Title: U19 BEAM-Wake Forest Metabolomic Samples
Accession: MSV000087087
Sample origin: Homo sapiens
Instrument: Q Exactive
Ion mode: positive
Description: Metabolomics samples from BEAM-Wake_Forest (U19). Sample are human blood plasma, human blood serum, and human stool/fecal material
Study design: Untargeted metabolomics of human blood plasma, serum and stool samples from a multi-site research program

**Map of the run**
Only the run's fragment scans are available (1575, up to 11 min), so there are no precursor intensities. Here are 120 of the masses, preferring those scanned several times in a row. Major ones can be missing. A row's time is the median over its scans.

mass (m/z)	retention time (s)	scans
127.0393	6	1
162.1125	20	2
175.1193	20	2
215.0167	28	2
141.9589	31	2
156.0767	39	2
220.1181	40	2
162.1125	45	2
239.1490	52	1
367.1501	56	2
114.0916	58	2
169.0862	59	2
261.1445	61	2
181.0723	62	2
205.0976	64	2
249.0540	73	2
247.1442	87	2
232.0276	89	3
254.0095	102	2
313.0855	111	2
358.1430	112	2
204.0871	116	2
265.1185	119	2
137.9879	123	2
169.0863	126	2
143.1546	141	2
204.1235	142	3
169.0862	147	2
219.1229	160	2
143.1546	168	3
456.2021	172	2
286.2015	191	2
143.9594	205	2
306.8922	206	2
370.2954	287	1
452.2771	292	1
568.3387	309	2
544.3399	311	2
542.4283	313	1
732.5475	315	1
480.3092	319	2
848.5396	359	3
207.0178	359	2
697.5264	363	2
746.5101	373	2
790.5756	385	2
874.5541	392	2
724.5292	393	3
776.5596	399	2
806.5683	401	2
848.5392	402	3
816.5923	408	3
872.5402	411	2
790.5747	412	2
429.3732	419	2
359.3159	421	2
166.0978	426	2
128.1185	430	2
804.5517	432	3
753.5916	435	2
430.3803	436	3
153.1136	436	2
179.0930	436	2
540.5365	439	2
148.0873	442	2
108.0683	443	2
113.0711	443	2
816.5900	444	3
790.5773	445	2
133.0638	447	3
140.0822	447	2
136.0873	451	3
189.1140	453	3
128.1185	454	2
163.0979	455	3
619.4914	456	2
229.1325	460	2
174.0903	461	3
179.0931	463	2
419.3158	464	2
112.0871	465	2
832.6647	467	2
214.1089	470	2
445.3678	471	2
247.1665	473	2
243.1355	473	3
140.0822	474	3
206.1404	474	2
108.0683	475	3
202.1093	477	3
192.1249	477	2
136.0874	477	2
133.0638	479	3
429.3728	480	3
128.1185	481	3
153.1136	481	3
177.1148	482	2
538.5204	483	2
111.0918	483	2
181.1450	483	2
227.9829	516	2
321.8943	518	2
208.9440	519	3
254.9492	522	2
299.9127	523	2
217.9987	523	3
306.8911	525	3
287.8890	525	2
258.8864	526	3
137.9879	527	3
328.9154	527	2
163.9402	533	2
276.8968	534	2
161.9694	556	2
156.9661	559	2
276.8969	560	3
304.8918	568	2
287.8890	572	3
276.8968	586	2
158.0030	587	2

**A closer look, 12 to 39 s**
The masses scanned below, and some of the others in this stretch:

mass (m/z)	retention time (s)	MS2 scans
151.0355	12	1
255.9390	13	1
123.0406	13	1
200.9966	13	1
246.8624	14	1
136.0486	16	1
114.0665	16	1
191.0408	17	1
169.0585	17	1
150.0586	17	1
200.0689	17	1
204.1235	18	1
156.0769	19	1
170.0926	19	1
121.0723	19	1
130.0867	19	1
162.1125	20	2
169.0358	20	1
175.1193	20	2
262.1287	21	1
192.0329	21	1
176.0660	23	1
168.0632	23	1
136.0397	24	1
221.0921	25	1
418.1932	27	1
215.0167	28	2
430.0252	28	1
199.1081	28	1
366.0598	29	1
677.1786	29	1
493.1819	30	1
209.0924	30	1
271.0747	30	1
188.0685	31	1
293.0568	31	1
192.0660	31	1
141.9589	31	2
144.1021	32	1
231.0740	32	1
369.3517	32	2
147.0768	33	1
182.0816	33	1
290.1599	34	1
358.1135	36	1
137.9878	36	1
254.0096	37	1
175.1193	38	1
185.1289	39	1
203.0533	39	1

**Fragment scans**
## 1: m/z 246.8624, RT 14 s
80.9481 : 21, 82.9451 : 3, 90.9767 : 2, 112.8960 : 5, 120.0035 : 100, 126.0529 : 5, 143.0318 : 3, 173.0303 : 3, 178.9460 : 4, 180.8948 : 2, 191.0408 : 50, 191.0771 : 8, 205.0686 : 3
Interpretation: Reads as inorganic or metal-containing ion. This scan alone may not settle the call.

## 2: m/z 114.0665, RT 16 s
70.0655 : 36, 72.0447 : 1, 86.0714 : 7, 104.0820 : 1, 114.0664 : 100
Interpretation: Composition C4H8N3O+; not identified further.

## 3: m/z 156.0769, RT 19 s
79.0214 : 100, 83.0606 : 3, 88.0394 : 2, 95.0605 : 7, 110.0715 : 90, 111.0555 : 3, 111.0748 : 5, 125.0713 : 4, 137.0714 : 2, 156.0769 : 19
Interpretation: Likely histidine, NC(Cc1c[nH]cn1)C(=O)O (C6H9N3O2, [M+H]+).

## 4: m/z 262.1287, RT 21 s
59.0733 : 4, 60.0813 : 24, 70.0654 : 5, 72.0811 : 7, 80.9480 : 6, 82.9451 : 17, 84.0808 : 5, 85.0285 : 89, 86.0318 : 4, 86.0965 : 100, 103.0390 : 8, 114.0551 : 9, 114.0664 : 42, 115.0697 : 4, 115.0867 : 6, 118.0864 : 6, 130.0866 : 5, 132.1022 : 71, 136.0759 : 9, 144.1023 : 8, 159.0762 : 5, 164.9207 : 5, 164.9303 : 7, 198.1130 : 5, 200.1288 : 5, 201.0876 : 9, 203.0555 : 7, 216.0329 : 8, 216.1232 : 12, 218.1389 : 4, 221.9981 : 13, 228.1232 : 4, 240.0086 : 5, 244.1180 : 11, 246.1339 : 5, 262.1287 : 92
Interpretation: Lipid: CAR 4:1;O2 (C11H19NO6, [M+H]+).
Annotated peaks:
- 60.0813 C3H10N+
- 70.0654 C4H8N+
- 72.0811 C4H10N+
- 84.0808 C5H10N+
- 85.0285 C4H5O2+
- 86.0965 C5H12N+
- 103.0390 C4H7O3+
- 114.0551 C5H8NO2+
- 118.0864 C5H12NO2+
- 130.0866 C6H12NO2+
- 132.1022 C6H14NO2+
- 136.0759 C8H10NO+
- 144.1023 C7H14NO2+
- 198.1130 C10H16NO3+
- 200.1288 C10H18NO3+
- 203.0555 C8H11O6+
- 216.1232 C10H18NO4+
- 218.1389 C10H20NO4+
- 244.1180 C11H18NO5+
- 262.1287 C11H20NO6+ precursor

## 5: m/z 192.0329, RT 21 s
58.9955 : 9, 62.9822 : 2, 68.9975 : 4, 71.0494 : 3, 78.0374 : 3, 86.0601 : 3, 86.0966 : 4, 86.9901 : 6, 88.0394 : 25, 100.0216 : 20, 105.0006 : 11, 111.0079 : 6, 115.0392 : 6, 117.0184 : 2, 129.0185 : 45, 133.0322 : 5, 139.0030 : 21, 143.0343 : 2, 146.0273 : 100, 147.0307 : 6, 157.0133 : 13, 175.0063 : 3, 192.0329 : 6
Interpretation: Likely formula C6H9NO4S ([M+H]+, ion C6H10NO4S+). Likely class: Carboxylic acids and derivatives.
Annotated peaks:
- 58.9955 C2H3S+
- 86.9901 C3H3OS+
- 88.0394 C3H6NO2+
- 100.0216 C4H6NS+
- 105.0006 C3H5O2S+
- 111.0079 C5H3O3+
- 115.0392 C5H7O3+
- 129.0185 C5H5O4+
- 133.0322 C5H9O2S+
- 146.0273 C5H8NO2S+
- 192.0329 C6H10NO4S+ precursor
Structure candidates for C6H9NO4S [M+H]+, most likely first:
- 2-methyl-1,3-thiazolidine-2,4-dicarboxylic acid, CC1(C(=O)O)NC(C(=O)O)CS1 (0.45)
- 2-(carboxymethyl)-1,3-thiazolidine-4-carboxylic acid, O=C(O)CC1NC(C(=O)O)CS1 (0.16)
- thiomorpholine-3,5-dicarboxylic acid, O=C(O)C1CSCC(C(=O)O)N1 (0.07)
- other (0.32)

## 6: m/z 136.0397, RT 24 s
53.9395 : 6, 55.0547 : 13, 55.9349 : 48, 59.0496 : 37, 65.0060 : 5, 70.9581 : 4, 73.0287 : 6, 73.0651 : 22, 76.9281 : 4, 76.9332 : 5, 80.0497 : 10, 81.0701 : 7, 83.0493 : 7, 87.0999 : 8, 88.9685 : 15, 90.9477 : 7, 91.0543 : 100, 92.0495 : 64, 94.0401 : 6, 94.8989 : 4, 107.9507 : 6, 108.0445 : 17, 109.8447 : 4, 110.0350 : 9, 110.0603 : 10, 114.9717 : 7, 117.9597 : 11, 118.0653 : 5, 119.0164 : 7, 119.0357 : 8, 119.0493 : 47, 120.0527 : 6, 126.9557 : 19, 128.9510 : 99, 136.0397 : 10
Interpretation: Ion formula probably C7H6NO2+. This scan alone may not settle the call. Much of the strong signal is not assigned to this ion.

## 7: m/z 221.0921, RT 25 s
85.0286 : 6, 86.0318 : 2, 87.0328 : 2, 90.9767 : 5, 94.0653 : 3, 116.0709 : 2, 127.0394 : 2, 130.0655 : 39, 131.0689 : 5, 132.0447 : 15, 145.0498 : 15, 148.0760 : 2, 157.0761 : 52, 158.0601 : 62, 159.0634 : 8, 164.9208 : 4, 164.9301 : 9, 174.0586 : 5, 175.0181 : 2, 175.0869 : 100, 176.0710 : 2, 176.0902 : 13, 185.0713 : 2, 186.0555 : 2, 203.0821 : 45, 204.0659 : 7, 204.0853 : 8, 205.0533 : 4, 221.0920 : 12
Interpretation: Likely formula C11H12N2O3 ([M+H]+, ion C11H13N2O3+).
Annotated peaks:
- 85.0286 C4H5O2+
- 130.0655 C9H8N+
- 132.0447 C8H6NO+
- 157.0761 C10H9N2+
- 158.0601 C10H8NO+
- 175.0869 C10H11N2O+
- 203.0821 C11H11N2O2+
- 204.0659 C11H10NO3+
- 221.0920 C11H13N2O3+ precursor
Structure candidates for C11H12N2O3 [M+H]+, most likely first:
- Oxindolylalanine, NC(CC1C(=O)Nc2ccccc21)C(=O)O (0.33)
- O=C(O)C1CC2(O)c3ccccc3NC2N1 (0.12)
- O=CC1CC2(O)c3ccccc3NC2(O)N1 (0.05)
- other (0.50)

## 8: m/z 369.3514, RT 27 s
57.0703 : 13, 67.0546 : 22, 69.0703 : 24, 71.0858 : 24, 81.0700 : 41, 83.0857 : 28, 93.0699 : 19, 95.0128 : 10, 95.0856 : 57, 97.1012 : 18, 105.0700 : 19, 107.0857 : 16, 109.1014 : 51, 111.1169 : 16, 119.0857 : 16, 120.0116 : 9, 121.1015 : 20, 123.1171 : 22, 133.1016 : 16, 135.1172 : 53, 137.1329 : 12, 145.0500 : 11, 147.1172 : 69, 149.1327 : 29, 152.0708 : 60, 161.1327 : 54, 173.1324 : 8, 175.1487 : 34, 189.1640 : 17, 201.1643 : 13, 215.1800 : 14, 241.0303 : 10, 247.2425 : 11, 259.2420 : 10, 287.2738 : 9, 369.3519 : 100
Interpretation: Tentatively 5-beta-cholestan-3-beta,6-beta-diol, CC(C)CCCC(C)C1CCC2C3CC(O)C4CC(O)CCC4(C)C3CCC12C or a related isomer (C27H48O2, [M+H-2H2O]+). Likely class: Steroids and steroid derivatives.
Annotated peaks:
- 57.0703 C4H9+
- 67.0546 C5H7+
- 69.0703 C5H9+
- 71.0858 C5H11+
- 81.0700 C6H9+
- 83.0857 C6H11+
- 93.0699 C7H9+
- 95.0856 C7H11+
- 97.1012 C7H13+
- 105.0700 C8H9+
- 107.0857 C8H11+
- 109.1014 C8H13+
- 111.1169 C8H15+
- 119.0857 C9H11+
- 121.1015 C9H13+
- 123.1171 C9H15+
- 133.1016 C10H13+
- 135.1172 C10H15+
- 137.1329 C10H17+
- 147.1172 C11H15+
- 149.1327 C11H17+
- 161.1327 C12H17+
- 173.1324 C13H17+
- 175.1487 C13H19+
- 189.1640 C14H21+
- 201.1643 C15H21+
- 215.1800 C16H23+
- 247.2425 C18H31+
- 259.2420 C19H31+
- 287.2738 C21H35+
- 369.3519 C27H45+ precursor

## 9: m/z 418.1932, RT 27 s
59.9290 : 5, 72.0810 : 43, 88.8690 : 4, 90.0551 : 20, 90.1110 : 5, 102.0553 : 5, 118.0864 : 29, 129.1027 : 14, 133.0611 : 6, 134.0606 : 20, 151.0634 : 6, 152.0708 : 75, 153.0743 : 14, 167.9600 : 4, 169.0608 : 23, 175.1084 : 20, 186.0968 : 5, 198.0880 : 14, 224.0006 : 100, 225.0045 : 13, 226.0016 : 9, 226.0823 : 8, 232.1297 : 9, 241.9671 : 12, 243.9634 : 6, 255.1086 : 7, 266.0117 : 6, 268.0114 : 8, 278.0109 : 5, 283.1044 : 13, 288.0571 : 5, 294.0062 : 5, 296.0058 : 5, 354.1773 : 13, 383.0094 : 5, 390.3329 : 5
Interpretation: Likely formula C16H27N5O8 ([M+H]+, ion C16H28N5O8+). Likely class: Polypeptides. This scan alone may not settle the call.
Annotated peaks:
- 72.0810 C4H10N+
- 90.0551 C3H8NO2+
- 102.0553 C4H8NO2+
- 118.0864 C5H12NO2+
- 129.1027 C6H13N2O+
- 133.0611 C4H9N2O3+
- 134.0606 C8H8NO+
- 152.0708 C8H10NO2+
- 169.0608 C7H9N2O3+
- 175.1084 C7H15N2O3+
- 198.0880 C8H12N3O3+
- 226.0823 C9H12N3O4+
- 232.1297 C9H18N3O4+
- 283.1044 C11H15N4O5+
- 288.0571 C8H10N5O7+
- 354.1773 C15H24N5O5+
Structure candidates for C16H27N5O8 [M+H]+, most likely first:
- CC(C)C(NC(=O)CNC(=O)CNC(=O)CNC(=O)C(N)CCC(=O)O)C(=O)O (in silico) (0.19)
- other (0.81)

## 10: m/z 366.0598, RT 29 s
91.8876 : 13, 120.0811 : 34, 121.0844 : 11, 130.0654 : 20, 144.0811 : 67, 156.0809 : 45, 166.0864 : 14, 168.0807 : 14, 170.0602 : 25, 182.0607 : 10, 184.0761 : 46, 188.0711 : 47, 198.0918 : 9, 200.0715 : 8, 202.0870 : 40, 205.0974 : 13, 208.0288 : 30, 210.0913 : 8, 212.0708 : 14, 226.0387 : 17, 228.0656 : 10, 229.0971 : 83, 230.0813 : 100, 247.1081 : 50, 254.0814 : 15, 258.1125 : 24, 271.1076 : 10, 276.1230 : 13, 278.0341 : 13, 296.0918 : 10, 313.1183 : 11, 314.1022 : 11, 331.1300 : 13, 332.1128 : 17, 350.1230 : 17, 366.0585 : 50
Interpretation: Fragments with one fitting formula: 166.0864 C9H12NO2+, 156.0809 C11H10N+, 144.0811 C10H10N+, 130.0654 C9H8N+, 120.0811 C8H10N+. Often a marker: 130.0654 (indole methylene), 120.0811 (phenylalanine immonium); isomers are possible.

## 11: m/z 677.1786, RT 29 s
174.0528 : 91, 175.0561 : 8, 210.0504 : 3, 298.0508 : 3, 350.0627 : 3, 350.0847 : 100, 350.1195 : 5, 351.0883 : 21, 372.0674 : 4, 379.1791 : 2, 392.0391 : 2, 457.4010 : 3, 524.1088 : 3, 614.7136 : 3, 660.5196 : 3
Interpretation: Composition C28H34N2NaO16+; not identified further.
Annotated peaks:
- 174.0528 C8H9NNaO2+
- 350.0847 C14H17NNaO8+

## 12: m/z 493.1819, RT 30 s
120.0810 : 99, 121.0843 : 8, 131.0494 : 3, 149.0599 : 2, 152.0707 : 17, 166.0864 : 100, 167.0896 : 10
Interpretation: Fragments with one fitting formula: 152.0707 C8H10NO2+, 120.0810 C8H10N+. Often a marker: 120.0810 (phenylalanine immonium); isomers are possible.

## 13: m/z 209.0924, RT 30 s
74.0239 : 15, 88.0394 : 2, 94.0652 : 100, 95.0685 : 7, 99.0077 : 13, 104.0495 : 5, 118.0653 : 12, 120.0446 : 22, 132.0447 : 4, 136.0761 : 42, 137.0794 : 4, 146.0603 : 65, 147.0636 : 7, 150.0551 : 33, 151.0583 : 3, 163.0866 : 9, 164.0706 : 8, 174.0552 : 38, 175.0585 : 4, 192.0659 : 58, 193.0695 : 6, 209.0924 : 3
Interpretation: C10H12N2O3, seen as [M+H]+. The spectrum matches Kynurenine, c1ccc(N)c(C(=O)CC(N)C(=O)O)c1 (MSI level 2). Compound class: Organic oxygen compounds > Organooxygen compounds.
Annotated peaks:
- 74.0239 C2H4NO2+
- 88.0394 C3H6NO2+
- 94.0652 C6H8N+ (piece *c1ccccc1N)
- 99.0077 C4H3O3+
- 104.0495 C7H6N+
- 118.0653 C8H8N+
- 120.0446 C7H6NO+ (piece *C(=O)c1ccccc1N)
- 132.0447 C8H6NO+
- 136.0761 C8H10NO+ (piece *CC(=O)c1ccccc1N)
- 146.0603 C9H8NO+
- 150.0551 C8H8NO2+
- 163.0866 C9H11N2O+
- 164.0706 C9H10NO2+
- 174.0552 C10H8NO2+
- 192.0659 C10H10NO3+
- 209.0924 C10H13N2O3+ precursor

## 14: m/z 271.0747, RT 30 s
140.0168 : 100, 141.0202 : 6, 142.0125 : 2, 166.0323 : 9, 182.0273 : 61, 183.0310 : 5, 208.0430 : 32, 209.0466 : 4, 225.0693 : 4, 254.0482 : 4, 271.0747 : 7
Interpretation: Likely 3-(Cystein-S-yl)paracetamol, CC(=O)Nc1ccc(O)c(SCC(N)C(=O)O)c1 (C11H14N2O4S, [M+H]+). Likely class: Carboxylic acids and derivatives.
Annotated peaks:
- 140.0168 C6H6NOS+
- 166.0323 C8H8NOS+
- 182.0273 C8H8NO2S+ (piece *Sc1cc(NC(C)=O)ccc1O)
- 208.0430 C10H10NO2S+
- 225.0693 C10H13N2O2S+
- 254.0482 C11H12NO4S+
- 271.0747 C11H15N2O4S+ precursor
Structure candidates for C11H14N2O4S [M+H]+, most likely first:
- 3-(Cystein-S-yl)paracetamol, CC(=O)Nc1ccc(O)c(SCC(N)C(=O)O)c1 (0.76)
- other (0.24)

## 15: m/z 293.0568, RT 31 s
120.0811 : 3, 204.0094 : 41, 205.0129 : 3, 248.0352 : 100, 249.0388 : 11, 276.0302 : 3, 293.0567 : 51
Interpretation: Elutes with scan 14, and the two masses fit one molecule, C11H14N2O4S, as [M+H]+ there and [M+Na]+ here. Likely 3-(Cystein-S-yl)paracetamol, CC(=O)Nc1ccc(O)c(SCC(N)C(=O)O)c1 (C11H14N2O4S, [M+Na]+).
Annotated peaks:
- 204.0094 C8H7NNaO2S+
- 248.0352 C10H11NNaO3S+
- 293.0567 C11H14N2NaO4S+ precursor
Structure candidates for C11H14N2O4S [M+Na]+, most likely first:
- 3-(Cystein-S-yl)paracetamol, CC(=O)Nc1ccc(O)c(SCC(N)C(=O)O)c1 (0.75)
- other (0.25)

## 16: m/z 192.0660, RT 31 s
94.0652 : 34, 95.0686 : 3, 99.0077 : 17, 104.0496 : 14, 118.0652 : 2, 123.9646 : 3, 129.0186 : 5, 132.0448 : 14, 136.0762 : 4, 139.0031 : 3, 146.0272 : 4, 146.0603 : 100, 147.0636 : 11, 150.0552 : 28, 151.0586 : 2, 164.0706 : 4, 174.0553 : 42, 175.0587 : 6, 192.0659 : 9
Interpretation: Appears at about the same time as scan 13, and the two masses fit one molecule, C10H12N2O3, as [M+H]+ there and [M+H-NH3]+ here. The ion is then C10H10NO3+.
Annotated peaks:
- 94.0652 C6H8N+
- 99.0077 C4H3O3+
- 104.0496 C7H6N+
- 132.0448 C8H6NO+
- 146.0603 C9H8NO+
- 150.0552 C8H8NO2+
- 174.0553 C10H8NO2+
- 192.0659 C10H10NO3+ precursor

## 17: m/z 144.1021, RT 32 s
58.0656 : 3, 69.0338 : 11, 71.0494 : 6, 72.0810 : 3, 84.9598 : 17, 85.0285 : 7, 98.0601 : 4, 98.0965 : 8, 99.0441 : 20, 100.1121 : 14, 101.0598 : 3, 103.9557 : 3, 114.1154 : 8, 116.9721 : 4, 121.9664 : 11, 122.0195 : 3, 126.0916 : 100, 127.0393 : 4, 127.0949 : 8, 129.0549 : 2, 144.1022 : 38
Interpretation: Composition C7H14NO2+; not identified further. Possibly formed in the source.
Annotated peaks:
- 69.0338 C4H5O+
- 71.0494 C4H7O+
- 85.0285 C4H5O2+
- 98.0601 C5H8NO+
- 98.0965 C6H12N+
- 99.0441 C5H7O2+
- 100.1121 C6H14N+
- 126.0916 C7H12NO+
- 144.1022 C7H14NO2+ precursor

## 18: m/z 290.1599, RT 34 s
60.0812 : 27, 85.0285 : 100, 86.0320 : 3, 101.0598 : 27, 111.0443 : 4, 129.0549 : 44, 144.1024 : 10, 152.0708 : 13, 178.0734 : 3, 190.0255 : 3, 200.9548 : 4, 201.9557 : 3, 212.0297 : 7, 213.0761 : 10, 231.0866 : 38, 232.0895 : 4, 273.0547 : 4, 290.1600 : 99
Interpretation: Lipid: CAR 6:1;O2 (C13H23NO6, [M+H]+).
Annotated peaks:
- 60.0812 C3H10N+
- 85.0285 C4H5O2+
- 101.0598 C5H9O2+
- 111.0443 C6H7O2+
- 129.0549 C6H9O3+
- 144.1024 C7H14NO2+
- 152.0708 C8H10NO2+
- 213.0761 C10H13O5+
- 231.0866 C10H15O6+
- 290.1600 C13H24NO6+ precursor

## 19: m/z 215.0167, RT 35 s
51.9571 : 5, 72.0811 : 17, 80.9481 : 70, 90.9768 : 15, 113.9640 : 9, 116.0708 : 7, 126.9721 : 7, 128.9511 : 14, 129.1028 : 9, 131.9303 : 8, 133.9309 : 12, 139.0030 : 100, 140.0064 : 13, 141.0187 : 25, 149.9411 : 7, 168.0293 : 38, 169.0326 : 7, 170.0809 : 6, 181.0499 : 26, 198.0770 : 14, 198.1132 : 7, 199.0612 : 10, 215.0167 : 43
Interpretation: Ion formula probably C6H8NaO7+. This ion alone may not settle the call. Much of the strong signal is not assigned to this ion.

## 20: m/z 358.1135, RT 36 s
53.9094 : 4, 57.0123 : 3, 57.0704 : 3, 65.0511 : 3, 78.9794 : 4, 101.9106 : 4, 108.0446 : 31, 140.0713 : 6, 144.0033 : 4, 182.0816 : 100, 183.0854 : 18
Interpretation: Tentatively COc1cc(NC(C)=O)ccc1OC1OC(C(=O)O)C(O)C(O)C1O or a related isomer (C15H19NO9, [M+H]+). Likely class: Organooxygen compounds.
Annotated peaks:
- 108.0446 C6H6NO+
- 140.0713 C7H10NO2+
- 182.0816 C9H12NO3+

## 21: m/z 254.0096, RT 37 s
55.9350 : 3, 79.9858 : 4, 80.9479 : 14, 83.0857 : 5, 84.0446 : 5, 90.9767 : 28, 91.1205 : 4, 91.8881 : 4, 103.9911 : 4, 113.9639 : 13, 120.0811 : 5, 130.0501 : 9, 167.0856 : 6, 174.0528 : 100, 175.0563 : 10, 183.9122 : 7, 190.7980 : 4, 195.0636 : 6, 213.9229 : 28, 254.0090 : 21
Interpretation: Likely Paracetamol sulfate, CC(=O)Nc1ccc(OS(=O)(=O)O)cc1 (C8H9NO5S, [M+Na]+). Likely class: Organic sulfuric acids and derivatives.
Annotated peaks:
- 84.0446 C4H6NO+
- 113.9639 C3NO2S+
- 130.0501 C5H8NO3+
- 174.0528 C8H9NNaO2+
- 254.0090 C8H9NNaO5S+ precursor
Structure candidates for C8H9NO5S [M+Na]+, most likely first:
- Paracetamol sulfate, CC(=O)Nc1ccc(OS(=O)(=O)O)cc1 (0.76)
- Captan SO3, O=C1N=C(OS(=O)(=O)O)C2CC=CCC12 (0.04)
- other (0.20)

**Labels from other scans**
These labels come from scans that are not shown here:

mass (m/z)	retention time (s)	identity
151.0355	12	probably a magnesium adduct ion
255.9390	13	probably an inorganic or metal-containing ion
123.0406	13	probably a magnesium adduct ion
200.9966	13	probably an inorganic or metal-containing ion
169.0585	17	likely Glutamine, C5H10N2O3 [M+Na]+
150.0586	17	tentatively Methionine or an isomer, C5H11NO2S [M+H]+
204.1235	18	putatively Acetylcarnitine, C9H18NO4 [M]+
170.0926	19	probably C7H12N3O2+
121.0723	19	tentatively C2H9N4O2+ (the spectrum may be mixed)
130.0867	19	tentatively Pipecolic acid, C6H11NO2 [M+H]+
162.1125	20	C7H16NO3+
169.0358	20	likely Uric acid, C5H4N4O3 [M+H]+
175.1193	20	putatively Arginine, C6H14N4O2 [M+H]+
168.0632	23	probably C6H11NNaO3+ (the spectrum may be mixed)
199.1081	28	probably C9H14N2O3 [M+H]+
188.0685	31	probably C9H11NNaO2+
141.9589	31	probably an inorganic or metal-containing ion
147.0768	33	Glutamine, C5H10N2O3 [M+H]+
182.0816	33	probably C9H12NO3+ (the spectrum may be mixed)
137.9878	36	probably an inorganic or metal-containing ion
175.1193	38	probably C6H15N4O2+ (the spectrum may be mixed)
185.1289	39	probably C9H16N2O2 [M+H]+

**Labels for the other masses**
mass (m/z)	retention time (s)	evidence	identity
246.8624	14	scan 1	probably an inorganic or metal-containing ion
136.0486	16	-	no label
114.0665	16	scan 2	probably C4H8N3O+
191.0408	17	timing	probably [M+2Na-H]+ of the molecule that gives 169.0585 (likely Glutamine)
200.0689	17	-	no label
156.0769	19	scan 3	likely histidine, C6H9N3O2 [M+H]+
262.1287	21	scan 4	CAR 4:1;O2, C11H19NO6 [M+H]+
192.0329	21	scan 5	probably C6H9NO4S [M+H]+
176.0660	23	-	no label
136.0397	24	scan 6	tentatively C7H6NO2+ (the spectrum may be mixed)
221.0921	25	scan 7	probably C11H12N2O3 [M+H]+
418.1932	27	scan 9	probably C16H27N5O8 [M+H]+
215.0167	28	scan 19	tentatively C6H8NaO7+ (the spectrum may be mixed)
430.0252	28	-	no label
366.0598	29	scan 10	no label
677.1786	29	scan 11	C28H34N2NaO16+
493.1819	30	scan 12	no label
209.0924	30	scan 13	putatively Kynurenine, C10H12N2O3 [M+H]+
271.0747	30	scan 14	likely 3-(Cystein-S-yl)paracetamol, C11H14N2O4S [M+H]+
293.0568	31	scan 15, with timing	probably [M+Na]+ of the molecule that gives 271.0747 (likely 3-(Cystein-S-yl)paracetamol)
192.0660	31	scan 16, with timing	probably [M+H-NH3]+ of the molecule that gives 209.0924 (putatively Kynurenine)
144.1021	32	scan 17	C7H14NO2+
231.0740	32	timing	probably [M+Na]+ of the molecule that gives 209.0924 (putatively Kynurenine)
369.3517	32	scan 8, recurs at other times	tentatively 5-beta-cholestan-3-beta,6-beta-diol or an isomer, C27H48O2 [M+H-2H2O]+ (perhaps background, or a peak's tail)
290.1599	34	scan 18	CAR 6:1;O2, C13H23NO6 [M+H]+
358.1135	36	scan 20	tentatively COc1cc(NC(C)=O)ccc1OC1OC(C(=O)O)C(O)C(O)C1O or an isomer, C15H19NO9 [M+H]+
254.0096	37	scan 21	likely Paracetamol sulfate, C8H9NO5S [M+Na]+
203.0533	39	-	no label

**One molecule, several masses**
- At 17 s, 2 masses probably come from one molecule, likely Glutamine (C5H10N2O3): 169.0585 [M+Na]+ and 191.0408 [M+2Na-H]+.
- At 30 s, 3 masses probably come from one molecule, putatively Kynurenine (C10H12N2O3): 209.0924 [M+H]+, 231.0740 [M+Na]+ and 192.0660 [M+H-NH3]+.
- At 30 s, 2 masses probably come from one molecule, likely 3-(Cystein-S-yl)paracetamol (C11H14N2O4S): 271.0747 [M+H]+ and 293.0568 [M+Na]+.